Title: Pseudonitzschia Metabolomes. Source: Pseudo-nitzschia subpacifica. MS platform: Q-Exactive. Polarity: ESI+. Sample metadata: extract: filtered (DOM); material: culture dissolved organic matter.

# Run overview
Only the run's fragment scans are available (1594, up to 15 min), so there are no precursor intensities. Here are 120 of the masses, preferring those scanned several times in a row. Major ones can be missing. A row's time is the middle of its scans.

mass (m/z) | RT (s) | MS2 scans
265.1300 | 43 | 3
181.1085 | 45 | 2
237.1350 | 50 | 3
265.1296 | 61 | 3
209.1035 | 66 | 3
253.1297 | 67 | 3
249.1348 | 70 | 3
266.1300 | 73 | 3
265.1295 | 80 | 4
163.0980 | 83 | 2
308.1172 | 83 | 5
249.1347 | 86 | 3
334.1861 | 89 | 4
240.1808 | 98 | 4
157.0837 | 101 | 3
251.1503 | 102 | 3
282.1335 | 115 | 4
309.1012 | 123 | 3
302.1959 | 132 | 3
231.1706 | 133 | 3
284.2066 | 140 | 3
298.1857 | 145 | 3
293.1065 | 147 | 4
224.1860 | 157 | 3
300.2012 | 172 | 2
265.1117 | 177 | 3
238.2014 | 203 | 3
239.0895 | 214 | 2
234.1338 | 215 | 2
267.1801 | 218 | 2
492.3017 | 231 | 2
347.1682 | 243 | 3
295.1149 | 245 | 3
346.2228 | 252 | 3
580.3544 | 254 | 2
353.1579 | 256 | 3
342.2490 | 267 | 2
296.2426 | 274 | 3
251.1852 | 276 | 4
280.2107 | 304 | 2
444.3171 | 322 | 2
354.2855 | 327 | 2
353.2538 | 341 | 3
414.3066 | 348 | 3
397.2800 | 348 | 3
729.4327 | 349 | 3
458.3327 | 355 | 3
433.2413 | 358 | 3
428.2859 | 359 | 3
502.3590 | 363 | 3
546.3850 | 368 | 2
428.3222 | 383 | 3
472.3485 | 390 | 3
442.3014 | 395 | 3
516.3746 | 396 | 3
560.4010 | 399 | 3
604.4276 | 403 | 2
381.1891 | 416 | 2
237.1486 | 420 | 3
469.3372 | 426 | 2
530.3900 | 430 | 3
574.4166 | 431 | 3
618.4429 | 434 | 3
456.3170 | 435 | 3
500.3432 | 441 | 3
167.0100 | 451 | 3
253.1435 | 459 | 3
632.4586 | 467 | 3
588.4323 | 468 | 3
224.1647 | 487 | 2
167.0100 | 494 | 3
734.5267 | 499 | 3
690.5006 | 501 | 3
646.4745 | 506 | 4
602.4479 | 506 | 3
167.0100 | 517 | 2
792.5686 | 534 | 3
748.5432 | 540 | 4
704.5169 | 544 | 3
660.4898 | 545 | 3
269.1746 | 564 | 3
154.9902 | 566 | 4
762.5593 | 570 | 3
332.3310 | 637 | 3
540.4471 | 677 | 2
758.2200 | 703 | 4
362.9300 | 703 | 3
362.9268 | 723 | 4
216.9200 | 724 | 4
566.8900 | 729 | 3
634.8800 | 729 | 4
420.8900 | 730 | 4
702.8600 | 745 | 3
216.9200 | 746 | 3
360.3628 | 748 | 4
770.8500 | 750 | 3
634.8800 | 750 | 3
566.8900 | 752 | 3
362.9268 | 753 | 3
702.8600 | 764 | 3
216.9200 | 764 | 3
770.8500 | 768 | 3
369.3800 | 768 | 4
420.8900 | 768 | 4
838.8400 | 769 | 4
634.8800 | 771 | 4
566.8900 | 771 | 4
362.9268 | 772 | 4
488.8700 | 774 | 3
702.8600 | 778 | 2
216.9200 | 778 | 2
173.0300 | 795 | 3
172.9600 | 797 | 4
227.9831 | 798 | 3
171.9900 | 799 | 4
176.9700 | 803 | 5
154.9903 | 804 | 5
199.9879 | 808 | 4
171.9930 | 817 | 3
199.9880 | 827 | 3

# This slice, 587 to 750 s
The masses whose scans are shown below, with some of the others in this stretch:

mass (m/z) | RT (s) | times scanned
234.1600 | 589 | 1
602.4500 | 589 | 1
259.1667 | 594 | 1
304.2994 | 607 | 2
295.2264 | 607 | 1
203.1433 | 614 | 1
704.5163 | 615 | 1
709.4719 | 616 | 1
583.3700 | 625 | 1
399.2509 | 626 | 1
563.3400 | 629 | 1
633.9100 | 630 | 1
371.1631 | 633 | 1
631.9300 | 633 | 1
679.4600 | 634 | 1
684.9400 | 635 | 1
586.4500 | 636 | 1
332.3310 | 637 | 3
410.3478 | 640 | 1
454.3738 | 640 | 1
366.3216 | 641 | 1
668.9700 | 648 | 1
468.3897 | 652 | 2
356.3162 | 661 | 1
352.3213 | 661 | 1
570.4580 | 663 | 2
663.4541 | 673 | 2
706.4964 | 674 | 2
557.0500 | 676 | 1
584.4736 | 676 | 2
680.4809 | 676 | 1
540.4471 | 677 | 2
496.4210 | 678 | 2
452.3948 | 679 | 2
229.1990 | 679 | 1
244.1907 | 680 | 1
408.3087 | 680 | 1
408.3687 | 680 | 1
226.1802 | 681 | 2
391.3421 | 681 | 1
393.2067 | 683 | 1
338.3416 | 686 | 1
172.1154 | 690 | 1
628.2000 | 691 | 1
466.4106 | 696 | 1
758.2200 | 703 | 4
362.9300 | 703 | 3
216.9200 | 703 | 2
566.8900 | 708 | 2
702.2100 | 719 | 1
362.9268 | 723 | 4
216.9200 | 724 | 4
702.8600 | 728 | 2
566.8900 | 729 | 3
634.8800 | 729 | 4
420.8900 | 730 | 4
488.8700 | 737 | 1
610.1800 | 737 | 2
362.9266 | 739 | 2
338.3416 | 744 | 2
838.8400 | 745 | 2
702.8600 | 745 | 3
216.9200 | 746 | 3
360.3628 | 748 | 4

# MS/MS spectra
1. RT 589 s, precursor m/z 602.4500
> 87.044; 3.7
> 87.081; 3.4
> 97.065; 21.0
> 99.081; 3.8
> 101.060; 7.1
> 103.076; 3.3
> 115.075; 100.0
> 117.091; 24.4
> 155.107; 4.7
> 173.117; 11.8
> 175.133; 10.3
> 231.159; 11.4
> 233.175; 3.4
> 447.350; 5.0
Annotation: Likely formula C29H60O11 ([M+NH4]+, ion C29H64NO11+). Confidence 0.71.
Assigned peaks:
  97.065: C6H9O+
  101.060: C5H9O2+
  115.075: C6H11O2+
  117.091: C6H13O2+
  155.107: C9H15O2+
  173.117: C9H17O3+
  175.133: C9H19O3+
  231.159: C12H23O4+
Candidates for C29H60O11 [M+NH4]+, with the chance of each:
  CC(O)COC(C)COC(C)COC(C)COC(C)COC(C)COC(C)COC(C)COC(C)COCCO (in silico) (6%)
  CC(CO)OCC(C)OCC(C)OCC(C)OCC(C)OCC(C)OCC(C)OCC(C)OCC(C)OCCO (in silico) (5%)
  CCOCC(O)COC(C)COC(C)COC(C)COC(C)COC(C)COC(C)COC(C)COC(C)CO (4%)
  CC(O)COC(C)COC(C)COC(C)COC(C)COC(C)COC(C)COC(C)COC(C)COC(C)O (in silico) (3%)
  not listed (82%)

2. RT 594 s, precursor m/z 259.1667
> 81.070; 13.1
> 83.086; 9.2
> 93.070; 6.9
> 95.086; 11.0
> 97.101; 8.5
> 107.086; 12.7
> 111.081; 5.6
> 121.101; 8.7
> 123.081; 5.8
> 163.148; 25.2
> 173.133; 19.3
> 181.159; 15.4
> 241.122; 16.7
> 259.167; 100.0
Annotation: Likely formula C15H24O2 ([M+Na]+, ion C15H24NaO2+). Confidence 0.91.
Assigned peaks:
  81.070: C6H9+
  83.086: C6H11+
  93.070: C7H9+
  95.086: C7H11+
  97.101: C7H13+
  107.086: C8H11+
  111.081: C7H11O+
  121.101: C9H13+
  123.081: C8H11O+
  163.148: C12H19+
  173.133: C13H17+
  181.159: C12H21O+
  259.167: C15H24NaO2+ (precursor)

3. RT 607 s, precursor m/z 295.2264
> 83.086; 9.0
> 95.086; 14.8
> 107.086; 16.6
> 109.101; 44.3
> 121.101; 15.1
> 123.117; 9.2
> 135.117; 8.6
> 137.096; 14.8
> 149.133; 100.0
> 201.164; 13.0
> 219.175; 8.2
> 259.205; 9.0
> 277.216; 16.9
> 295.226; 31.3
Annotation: Composition C18H31O3+; not identified further. Confidence 1.00.
Assigned peaks:
  83.086: C6H11+
  95.086: C7H11+
  107.086: C8H11+
  109.101: C8H13+
  121.101: C9H13+
  123.117: C9H15+
  135.117: C10H15+
  137.096: C9H13O+
  149.133: C11H17+
  201.164: C15H21+
  219.175: C15H23O+
  259.205: C18H27O+
  277.216: C18H29O2+
  295.226: C18H31O3+ (precursor)

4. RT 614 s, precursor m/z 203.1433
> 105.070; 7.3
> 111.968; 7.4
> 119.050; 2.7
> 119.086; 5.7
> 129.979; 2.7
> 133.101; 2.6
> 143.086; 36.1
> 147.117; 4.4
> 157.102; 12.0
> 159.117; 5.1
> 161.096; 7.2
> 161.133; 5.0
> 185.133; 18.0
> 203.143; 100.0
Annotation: Composition C14H19O+; not identified further. Confidence 1.00.
Assigned peaks:
  105.070: C8H9+
  119.050: C8H7O+
  119.086: C9H11+
  133.101: C10H13+
  143.086: C11H11+
  147.117: C11H15+
  157.102: C12H13+
  159.117: C12H15+
  161.096: C11H13O+
  161.133: C12H17+
  185.133: C14H17+
  203.143: C14H19O+ (precursor)

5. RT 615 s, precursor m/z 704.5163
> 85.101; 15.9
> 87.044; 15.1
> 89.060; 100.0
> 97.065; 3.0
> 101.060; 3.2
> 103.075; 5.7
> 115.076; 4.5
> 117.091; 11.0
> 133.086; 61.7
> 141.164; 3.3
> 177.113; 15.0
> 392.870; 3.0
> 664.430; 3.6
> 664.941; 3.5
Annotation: Tentatively CCCCCCCCCCOCCOCCOCCOCCOCCOCCOCCOCCOCCOCCOCCOCCO or a related isomer (C34H70O13, [M+NH4]+). Confidence 0.52. Likely class: Organooxygen compounds.
Assigned peaks:
  85.101: C6H13+
  87.044: C4H7O2+
  89.060: C4H9O2+
  103.075: C5H11O2+
  115.076: C6H11O2+
  117.091: C6H13O2+
  133.086: C6H13O3+
  177.113: C8H17O4+

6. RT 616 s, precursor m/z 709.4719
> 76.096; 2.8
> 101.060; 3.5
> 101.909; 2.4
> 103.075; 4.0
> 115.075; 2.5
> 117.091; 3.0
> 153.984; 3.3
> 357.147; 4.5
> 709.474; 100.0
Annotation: Appears at about the same time as scan 5, and together they fit one molecule, C34H70O13, as [M+NH4]+ there and [M+Na]+ here. So this ion is probably C34H70NaO13+.
Assigned peaks:
  101.060: C5H9O2+
  103.075: C5H11O2+
  115.075: C6H11O2+
  117.091: C6H13O2+
  709.474: C34H70NaO13+ (precursor)

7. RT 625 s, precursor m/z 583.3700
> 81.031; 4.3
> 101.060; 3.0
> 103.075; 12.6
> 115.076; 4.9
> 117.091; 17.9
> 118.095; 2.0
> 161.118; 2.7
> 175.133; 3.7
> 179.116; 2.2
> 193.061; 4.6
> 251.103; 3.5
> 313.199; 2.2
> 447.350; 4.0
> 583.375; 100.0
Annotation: Small ions: 161.118 C8H17O3+, 117.091 C6H13O2+, 115.076 C6H11O2+, 103.075 C5H11O2+, 101.060 C5H9O2+. No confident formula. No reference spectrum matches.

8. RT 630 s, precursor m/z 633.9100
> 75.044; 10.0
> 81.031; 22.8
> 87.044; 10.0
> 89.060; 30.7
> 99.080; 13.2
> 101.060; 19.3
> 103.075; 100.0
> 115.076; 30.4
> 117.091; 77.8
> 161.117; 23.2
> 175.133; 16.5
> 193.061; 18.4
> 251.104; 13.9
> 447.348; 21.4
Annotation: Small ions: 161.117 C8H17O3+, 117.091 C6H13O2+, 115.076 C6H11O2+, 103.075 C5H11O2+, 101.060 C5H9O2+, 99.080 C6H11O+, 89.060 C4H9O2+, 87.044 C4H7O2+, 75.044 C3H7O2+. Possible markers: 89.060 (polyethylene glycol unit). No confident formula. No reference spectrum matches.

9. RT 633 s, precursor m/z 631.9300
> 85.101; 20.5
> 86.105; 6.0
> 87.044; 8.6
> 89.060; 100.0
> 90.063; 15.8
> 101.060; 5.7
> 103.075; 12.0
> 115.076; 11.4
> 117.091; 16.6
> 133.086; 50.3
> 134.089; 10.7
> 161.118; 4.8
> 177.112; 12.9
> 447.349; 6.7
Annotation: Small ions: 133.086 C6H13O3+, 117.091 C6H13O2+, 115.076 C6H11O2+, 103.075 C5H11O2+, 101.060 C5H9O2+, 89.060 C4H9O2+, 87.044 C4H7O2+, 85.101 C6H13+. Possible markers: 133.086 (polyethylene glycol unit), 89.060 (polyethylene glycol unit). No confident formula. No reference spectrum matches.

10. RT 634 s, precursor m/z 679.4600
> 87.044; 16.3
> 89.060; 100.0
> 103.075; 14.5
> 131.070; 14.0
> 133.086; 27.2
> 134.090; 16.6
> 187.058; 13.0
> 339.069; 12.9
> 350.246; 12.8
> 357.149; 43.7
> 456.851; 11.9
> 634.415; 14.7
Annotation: Ion formula probably C33H68NaO12+. This ion alone may not settle the call. Confidence 0.60.
Assigned peaks:
  87.044: C4H7O2+
  89.060: C4H9O2+
  103.075: C5H11O2+
  131.070: C6H11O3+
  133.086: C6H13O3+
  187.058: C6H12NaO5+
  350.246: C21H34O4+•

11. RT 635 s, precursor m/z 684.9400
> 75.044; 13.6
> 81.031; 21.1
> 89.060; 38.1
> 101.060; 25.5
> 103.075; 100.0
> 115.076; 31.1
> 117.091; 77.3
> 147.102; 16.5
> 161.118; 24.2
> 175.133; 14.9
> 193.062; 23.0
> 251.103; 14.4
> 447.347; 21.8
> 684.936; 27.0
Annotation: Small ions: 161.118 C8H17O3+, 147.102 C7H15O3+, 117.091 C6H13O2+, 115.076 C6H11O2+, 103.075 C5H11O2+, 101.060 C5H9O2+, 89.060 C4H9O2+, 75.044 C3H7O2+. Possible markers: 89.060 (polyethylene glycol unit). No confident formula. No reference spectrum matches.

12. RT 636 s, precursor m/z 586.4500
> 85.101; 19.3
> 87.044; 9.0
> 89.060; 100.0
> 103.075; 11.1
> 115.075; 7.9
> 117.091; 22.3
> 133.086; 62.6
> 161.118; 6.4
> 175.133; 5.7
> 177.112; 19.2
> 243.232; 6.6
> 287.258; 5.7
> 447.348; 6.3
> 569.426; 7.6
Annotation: Tentatively CCCCCCCCCCCOCCOCCOCCOCCOCCOCCOCCOCCOCCO or a related isomer (C29H60O10, [M+NH4]+). Confidence 0.69. Likely class: Organooxygen compounds.
Assigned peaks:
  85.101: C6H13+
  87.044: C4H7O2+
  89.060: C4H9O2+
  103.075: C5H11O2+
  115.075: C6H11O2+
  117.091: C6H13O2+
  133.086: C6H13O3+
  161.118: C8H17O3+
  175.133: C9H19O3+
  177.112: C8H17O4+
  243.232: C15H31O2+
  287.258: C17H35O3+
  569.426: C29H61O10+

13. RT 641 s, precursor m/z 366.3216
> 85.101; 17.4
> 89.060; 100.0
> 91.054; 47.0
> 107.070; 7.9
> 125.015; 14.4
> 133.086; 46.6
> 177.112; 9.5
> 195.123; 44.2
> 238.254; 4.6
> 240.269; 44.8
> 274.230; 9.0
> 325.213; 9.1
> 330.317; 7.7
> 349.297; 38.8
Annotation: Composition C19H44NO5+; not identified further. Confidence 0.99. Likely class: Organooxygen compounds.
Assigned peaks:
  85.101: C6H13+
  91.054: C7H7+
  107.070: C4H11O3+
  195.123: C8H19O5+
  238.254: C16H32N+
  240.269: C16H34N+
  349.297: C19H41O5+

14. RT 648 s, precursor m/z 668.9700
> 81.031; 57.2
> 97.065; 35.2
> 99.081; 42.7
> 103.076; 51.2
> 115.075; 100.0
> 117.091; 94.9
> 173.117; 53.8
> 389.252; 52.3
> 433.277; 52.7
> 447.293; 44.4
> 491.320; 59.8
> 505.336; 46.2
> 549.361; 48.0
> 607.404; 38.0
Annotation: Small ions: 173.117 C9H17O3+, 117.091 C6H13O2+, 115.075 C6H11O2+, 103.076 C5H11O2+, 99.081 C6H11O+, 97.065 C6H9O+. No confident formula. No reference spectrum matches.

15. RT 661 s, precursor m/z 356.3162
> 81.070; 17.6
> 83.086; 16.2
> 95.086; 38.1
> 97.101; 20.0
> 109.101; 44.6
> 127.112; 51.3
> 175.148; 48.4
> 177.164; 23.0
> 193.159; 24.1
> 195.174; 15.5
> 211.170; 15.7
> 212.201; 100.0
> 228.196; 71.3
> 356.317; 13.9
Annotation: Composition C21H42NO3+; not identified further. Confidence 0.94.
Assigned peaks:
  81.070: C6H9+
  83.086: C6H11+
  95.086: C7H11+
  97.101: C7H13+
  109.101: C8H13+
  127.112: C8H15O+
  175.148: C13H19+
  177.164: C13H21+
  193.159: C13H21O+
  195.174: C13H23O+
  211.170: C13H23O2+
  212.201: C13H26NO+
  228.196: C13H26NO2+
  356.317: C21H42NO3+ (precursor)

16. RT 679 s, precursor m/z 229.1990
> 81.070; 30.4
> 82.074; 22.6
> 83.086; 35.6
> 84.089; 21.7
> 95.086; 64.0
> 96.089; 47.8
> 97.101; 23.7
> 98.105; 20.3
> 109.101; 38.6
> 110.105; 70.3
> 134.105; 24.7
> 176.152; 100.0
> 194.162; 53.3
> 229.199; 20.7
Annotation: Composition C13H26NO2+; not identified further. The selected precursor is its M+1 isotope peak.

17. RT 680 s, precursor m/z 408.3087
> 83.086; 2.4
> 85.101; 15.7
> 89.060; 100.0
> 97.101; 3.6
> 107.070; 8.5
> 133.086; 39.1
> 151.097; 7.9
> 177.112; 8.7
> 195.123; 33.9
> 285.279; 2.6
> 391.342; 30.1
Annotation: Likely formula C22H43NO4 ([M+Na]+, ion C22H43NNaO4+). Confidence 0.75.
Assigned peaks:
  85.101: C6H13+
  107.070: C4H11O3+
  151.097: C6H15O4+

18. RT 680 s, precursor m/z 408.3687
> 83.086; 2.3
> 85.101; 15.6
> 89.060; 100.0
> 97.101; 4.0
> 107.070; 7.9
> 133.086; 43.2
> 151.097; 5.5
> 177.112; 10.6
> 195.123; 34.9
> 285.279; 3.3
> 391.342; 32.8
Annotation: Tentatively 2-[2-[2-(2-tetradecoxyethoxy)ethoxy]ethoxy]ethanol, CCCCCCCCCCCCCCOCCOCCOCCOCCO or a related isomer (C22H46O5, [M+NH4]+). Confidence 0.69. Likely class: Organooxygen compounds.
Assigned peaks:
  85.101: C6H13+
  97.101: C7H13+
  107.070: C4H11O3+
  151.097: C6H15O4+
  195.123: C8H19O5+
  391.342: C22H47O5+

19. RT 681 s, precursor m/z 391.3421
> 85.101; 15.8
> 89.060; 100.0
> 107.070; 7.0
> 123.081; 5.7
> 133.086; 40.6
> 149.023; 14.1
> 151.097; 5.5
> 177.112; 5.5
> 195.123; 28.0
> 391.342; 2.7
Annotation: Elutes with scan 18, and the two masses fit one molecule, C22H46O5, as [M+NH4]+ there and [M+H]+ here. The ion is then C22H47O5+.
Assigned peaks:
  85.101: C6H13+
  107.070: C4H11O3+
  123.081: C8H11O+
  151.097: C6H15O4+
  195.123: C8H19O5+
  391.342: C22H47O5+ (precursor)

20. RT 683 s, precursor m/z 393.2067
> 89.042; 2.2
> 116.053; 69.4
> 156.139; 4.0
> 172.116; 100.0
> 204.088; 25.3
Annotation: Likely formula C18H36N2OS3 ([M+H]+, ion C18H37N2OS3+). Confidence 0.76.
Assigned peaks:
  116.053: C5H10NS+
  156.139: C9H18NO+
  172.116: C9H18NS+
  204.088: C9H18NS2+
Candidates for C18H36N2OS3 [M+H]+, with the chance of each:
  CCCCN(CCCC)C(=O)SSC(=S)N(CCCC)CCCC (in silico) (10%)
  CCCCN(CCCC)C(=S)S(=O)C(=S)N(CCCC)CCCC (in silico) (5%)
  not listed (85%)

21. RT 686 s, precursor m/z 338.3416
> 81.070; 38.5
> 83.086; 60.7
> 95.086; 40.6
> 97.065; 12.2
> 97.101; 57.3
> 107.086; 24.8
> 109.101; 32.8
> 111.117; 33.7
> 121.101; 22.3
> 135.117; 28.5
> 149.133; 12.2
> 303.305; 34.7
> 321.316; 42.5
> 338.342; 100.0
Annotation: Composition C22H44NO+; not identified further. Confidence 1.00. Likely class: Fatty Acyls.
Assigned peaks:
  81.070: C6H9+
  83.086: C6H11+
  95.086: C7H11+
  97.065: C6H9O+
  97.101: C7H13+
  107.086: C8H11+
  109.101: C8H13+
  111.117: C8H15+
  121.101: C9H13+
  135.117: C10H15+
  149.133: C11H17+
  303.305: C22H39+
  321.316: C22H41O+
  338.342: C22H44NO+ (precursor)

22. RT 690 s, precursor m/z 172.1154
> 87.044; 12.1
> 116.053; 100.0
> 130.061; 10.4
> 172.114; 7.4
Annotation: Likely formula C9H17NS ([M+H]+, ion C9H18NS+). Confidence 0.92.
Assigned peaks:
  116.053: C5H10NS+
  172.114: C9H18NS+ (precursor)
Candidates for C9H17NS [M+H]+, with the chance of each:
  CC1=NC(CC(C)C)SC1C (35%)
  not listed (65%)

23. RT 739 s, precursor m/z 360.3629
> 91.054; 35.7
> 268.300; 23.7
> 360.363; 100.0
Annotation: [M]+ of C25H46N: Cetalkonium, CCCCCCCCCCCCCCCC[N+](C)(C)Cc1ccccc1, or an isomer much like it. Confidence 0.97. Likely class: Benzene and substituted derivatives.
Assigned peaks:
  91.054: C7H7+
  268.300: C18H38N+
  360.363: C25H46N+ (precursor)

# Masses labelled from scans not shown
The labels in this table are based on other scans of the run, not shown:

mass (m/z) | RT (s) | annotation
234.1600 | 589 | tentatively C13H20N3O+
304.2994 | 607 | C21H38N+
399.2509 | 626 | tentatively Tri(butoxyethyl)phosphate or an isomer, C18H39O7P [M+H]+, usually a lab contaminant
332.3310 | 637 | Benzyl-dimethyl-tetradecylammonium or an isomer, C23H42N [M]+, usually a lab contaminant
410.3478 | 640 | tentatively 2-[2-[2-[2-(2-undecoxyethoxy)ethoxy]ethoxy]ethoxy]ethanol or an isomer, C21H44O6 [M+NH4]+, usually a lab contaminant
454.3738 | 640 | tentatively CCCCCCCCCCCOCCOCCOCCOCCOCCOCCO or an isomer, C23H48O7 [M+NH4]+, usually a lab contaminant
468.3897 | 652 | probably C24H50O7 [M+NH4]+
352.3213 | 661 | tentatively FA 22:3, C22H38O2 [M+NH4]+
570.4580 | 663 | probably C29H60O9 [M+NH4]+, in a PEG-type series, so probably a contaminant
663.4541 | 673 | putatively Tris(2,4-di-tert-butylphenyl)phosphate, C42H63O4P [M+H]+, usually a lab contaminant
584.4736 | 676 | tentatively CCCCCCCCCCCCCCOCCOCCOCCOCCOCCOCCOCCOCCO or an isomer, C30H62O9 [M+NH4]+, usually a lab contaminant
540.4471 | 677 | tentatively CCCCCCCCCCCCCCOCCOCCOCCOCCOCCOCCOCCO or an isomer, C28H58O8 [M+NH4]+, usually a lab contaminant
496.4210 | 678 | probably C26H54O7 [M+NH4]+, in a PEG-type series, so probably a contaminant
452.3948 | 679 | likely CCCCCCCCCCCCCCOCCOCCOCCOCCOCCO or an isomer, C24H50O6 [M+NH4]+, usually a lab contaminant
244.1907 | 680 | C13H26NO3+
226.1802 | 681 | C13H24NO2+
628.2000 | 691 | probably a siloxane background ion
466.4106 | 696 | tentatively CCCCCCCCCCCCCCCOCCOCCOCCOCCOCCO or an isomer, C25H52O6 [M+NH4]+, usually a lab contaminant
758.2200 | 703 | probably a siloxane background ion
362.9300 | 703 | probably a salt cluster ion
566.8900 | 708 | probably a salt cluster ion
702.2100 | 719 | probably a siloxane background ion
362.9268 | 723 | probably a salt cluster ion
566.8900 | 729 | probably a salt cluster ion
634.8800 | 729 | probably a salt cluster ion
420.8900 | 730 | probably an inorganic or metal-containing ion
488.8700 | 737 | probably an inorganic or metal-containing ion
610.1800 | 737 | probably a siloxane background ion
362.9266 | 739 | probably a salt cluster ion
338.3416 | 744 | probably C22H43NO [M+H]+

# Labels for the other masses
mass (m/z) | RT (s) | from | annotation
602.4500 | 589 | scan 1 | probably C29H60O11 [M+NH4]+
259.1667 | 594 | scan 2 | probably C15H24O2 [M+Na]+
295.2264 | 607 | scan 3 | C18H31O3+
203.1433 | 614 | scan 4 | C14H19O+
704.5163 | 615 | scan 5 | tentatively CCCCCCCCCCOCCOCCOCCOCCOCCOCCOCCOCCOCCOCCOCCOCCO or an isomer, C34H70O13 [M+NH4]+, usually a lab contaminant
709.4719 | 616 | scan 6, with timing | probably [M+Na]+ of the molecule that gives 704.5163 (C34H70O13), usually a lab contaminant
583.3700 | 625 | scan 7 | unassigned
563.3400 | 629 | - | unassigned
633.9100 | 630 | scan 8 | unassigned
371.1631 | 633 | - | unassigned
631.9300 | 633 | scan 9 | unassigned
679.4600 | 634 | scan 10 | tentatively C33H68NaO12+
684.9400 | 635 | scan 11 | unassigned
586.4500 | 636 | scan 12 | tentatively CCCCCCCCCCCOCCOCCOCCOCCOCCOCCOCCOCCOCCO or an isomer, C29H60O10 [M+NH4]+, usually a lab contaminant
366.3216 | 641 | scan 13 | C19H44NO5+, in a PEG-type series, so probably a contaminant
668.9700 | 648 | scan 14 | unassigned
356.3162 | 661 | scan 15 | C21H42NO3+
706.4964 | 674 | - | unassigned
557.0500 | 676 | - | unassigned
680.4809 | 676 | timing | probably [M+NH4]+ of the molecule that gives 663.4541 (putatively Tris(2,4-di-tert-butylphenyl)phosphate), usually a lab contaminant
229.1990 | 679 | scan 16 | perhaps an isotope peak of C13H26NO2+
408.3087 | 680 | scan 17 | probably C22H43NO4 [M+Na]+
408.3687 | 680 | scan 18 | tentatively 2-[2-[2-(2-tetradecoxyethoxy)ethoxy]ethoxy]ethanol or an isomer, C22H46O5 [M+NH4]+, usually a lab contaminant
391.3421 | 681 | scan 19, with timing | probably [M+H]+ of the molecule that gives 408.3687 (C22H46O5), usually a lab contaminant
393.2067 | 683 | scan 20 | probably C18H36N2OS3 [M+H]+
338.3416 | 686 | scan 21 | C22H44NO+
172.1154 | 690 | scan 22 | probably C9H17NS [M+H]+
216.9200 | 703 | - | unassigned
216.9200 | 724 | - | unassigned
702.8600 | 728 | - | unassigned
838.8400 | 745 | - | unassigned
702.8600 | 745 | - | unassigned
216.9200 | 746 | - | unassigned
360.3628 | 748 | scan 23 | Cetalkonium or an isomer, C25H46N [M]+, usually a lab contaminant

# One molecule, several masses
- At 615 s, 2 masses probably come from one molecule, tentatively CCCCCCCCCCOCCOCCOCCOCCOCCOCCOCCOCCOCCOCCOCCOCCO or an isomer (C34H70O13), usually a lab contaminant: 704.5163 [M+NH4]+ and 709.4719 [M+Na]+.
- At 673 s, 2 masses probably come from one molecule, putatively Tris(2,4-di-tert-butylphenyl)phosphate (C42H63O4P), usually a lab contaminant: 663.4541 [M+H]+ and 680.4809 [M+NH4]+.
- At 680 s, 2 masses probably come from one molecule, tentatively 2-[2-[2-(2-tetradecoxyethoxy)ethoxy]ethoxy]ethanol or an isomer (C22H46O5), usually a lab contaminant: 408.3687 [M+NH4]+ and 391.3421 [M+H]+.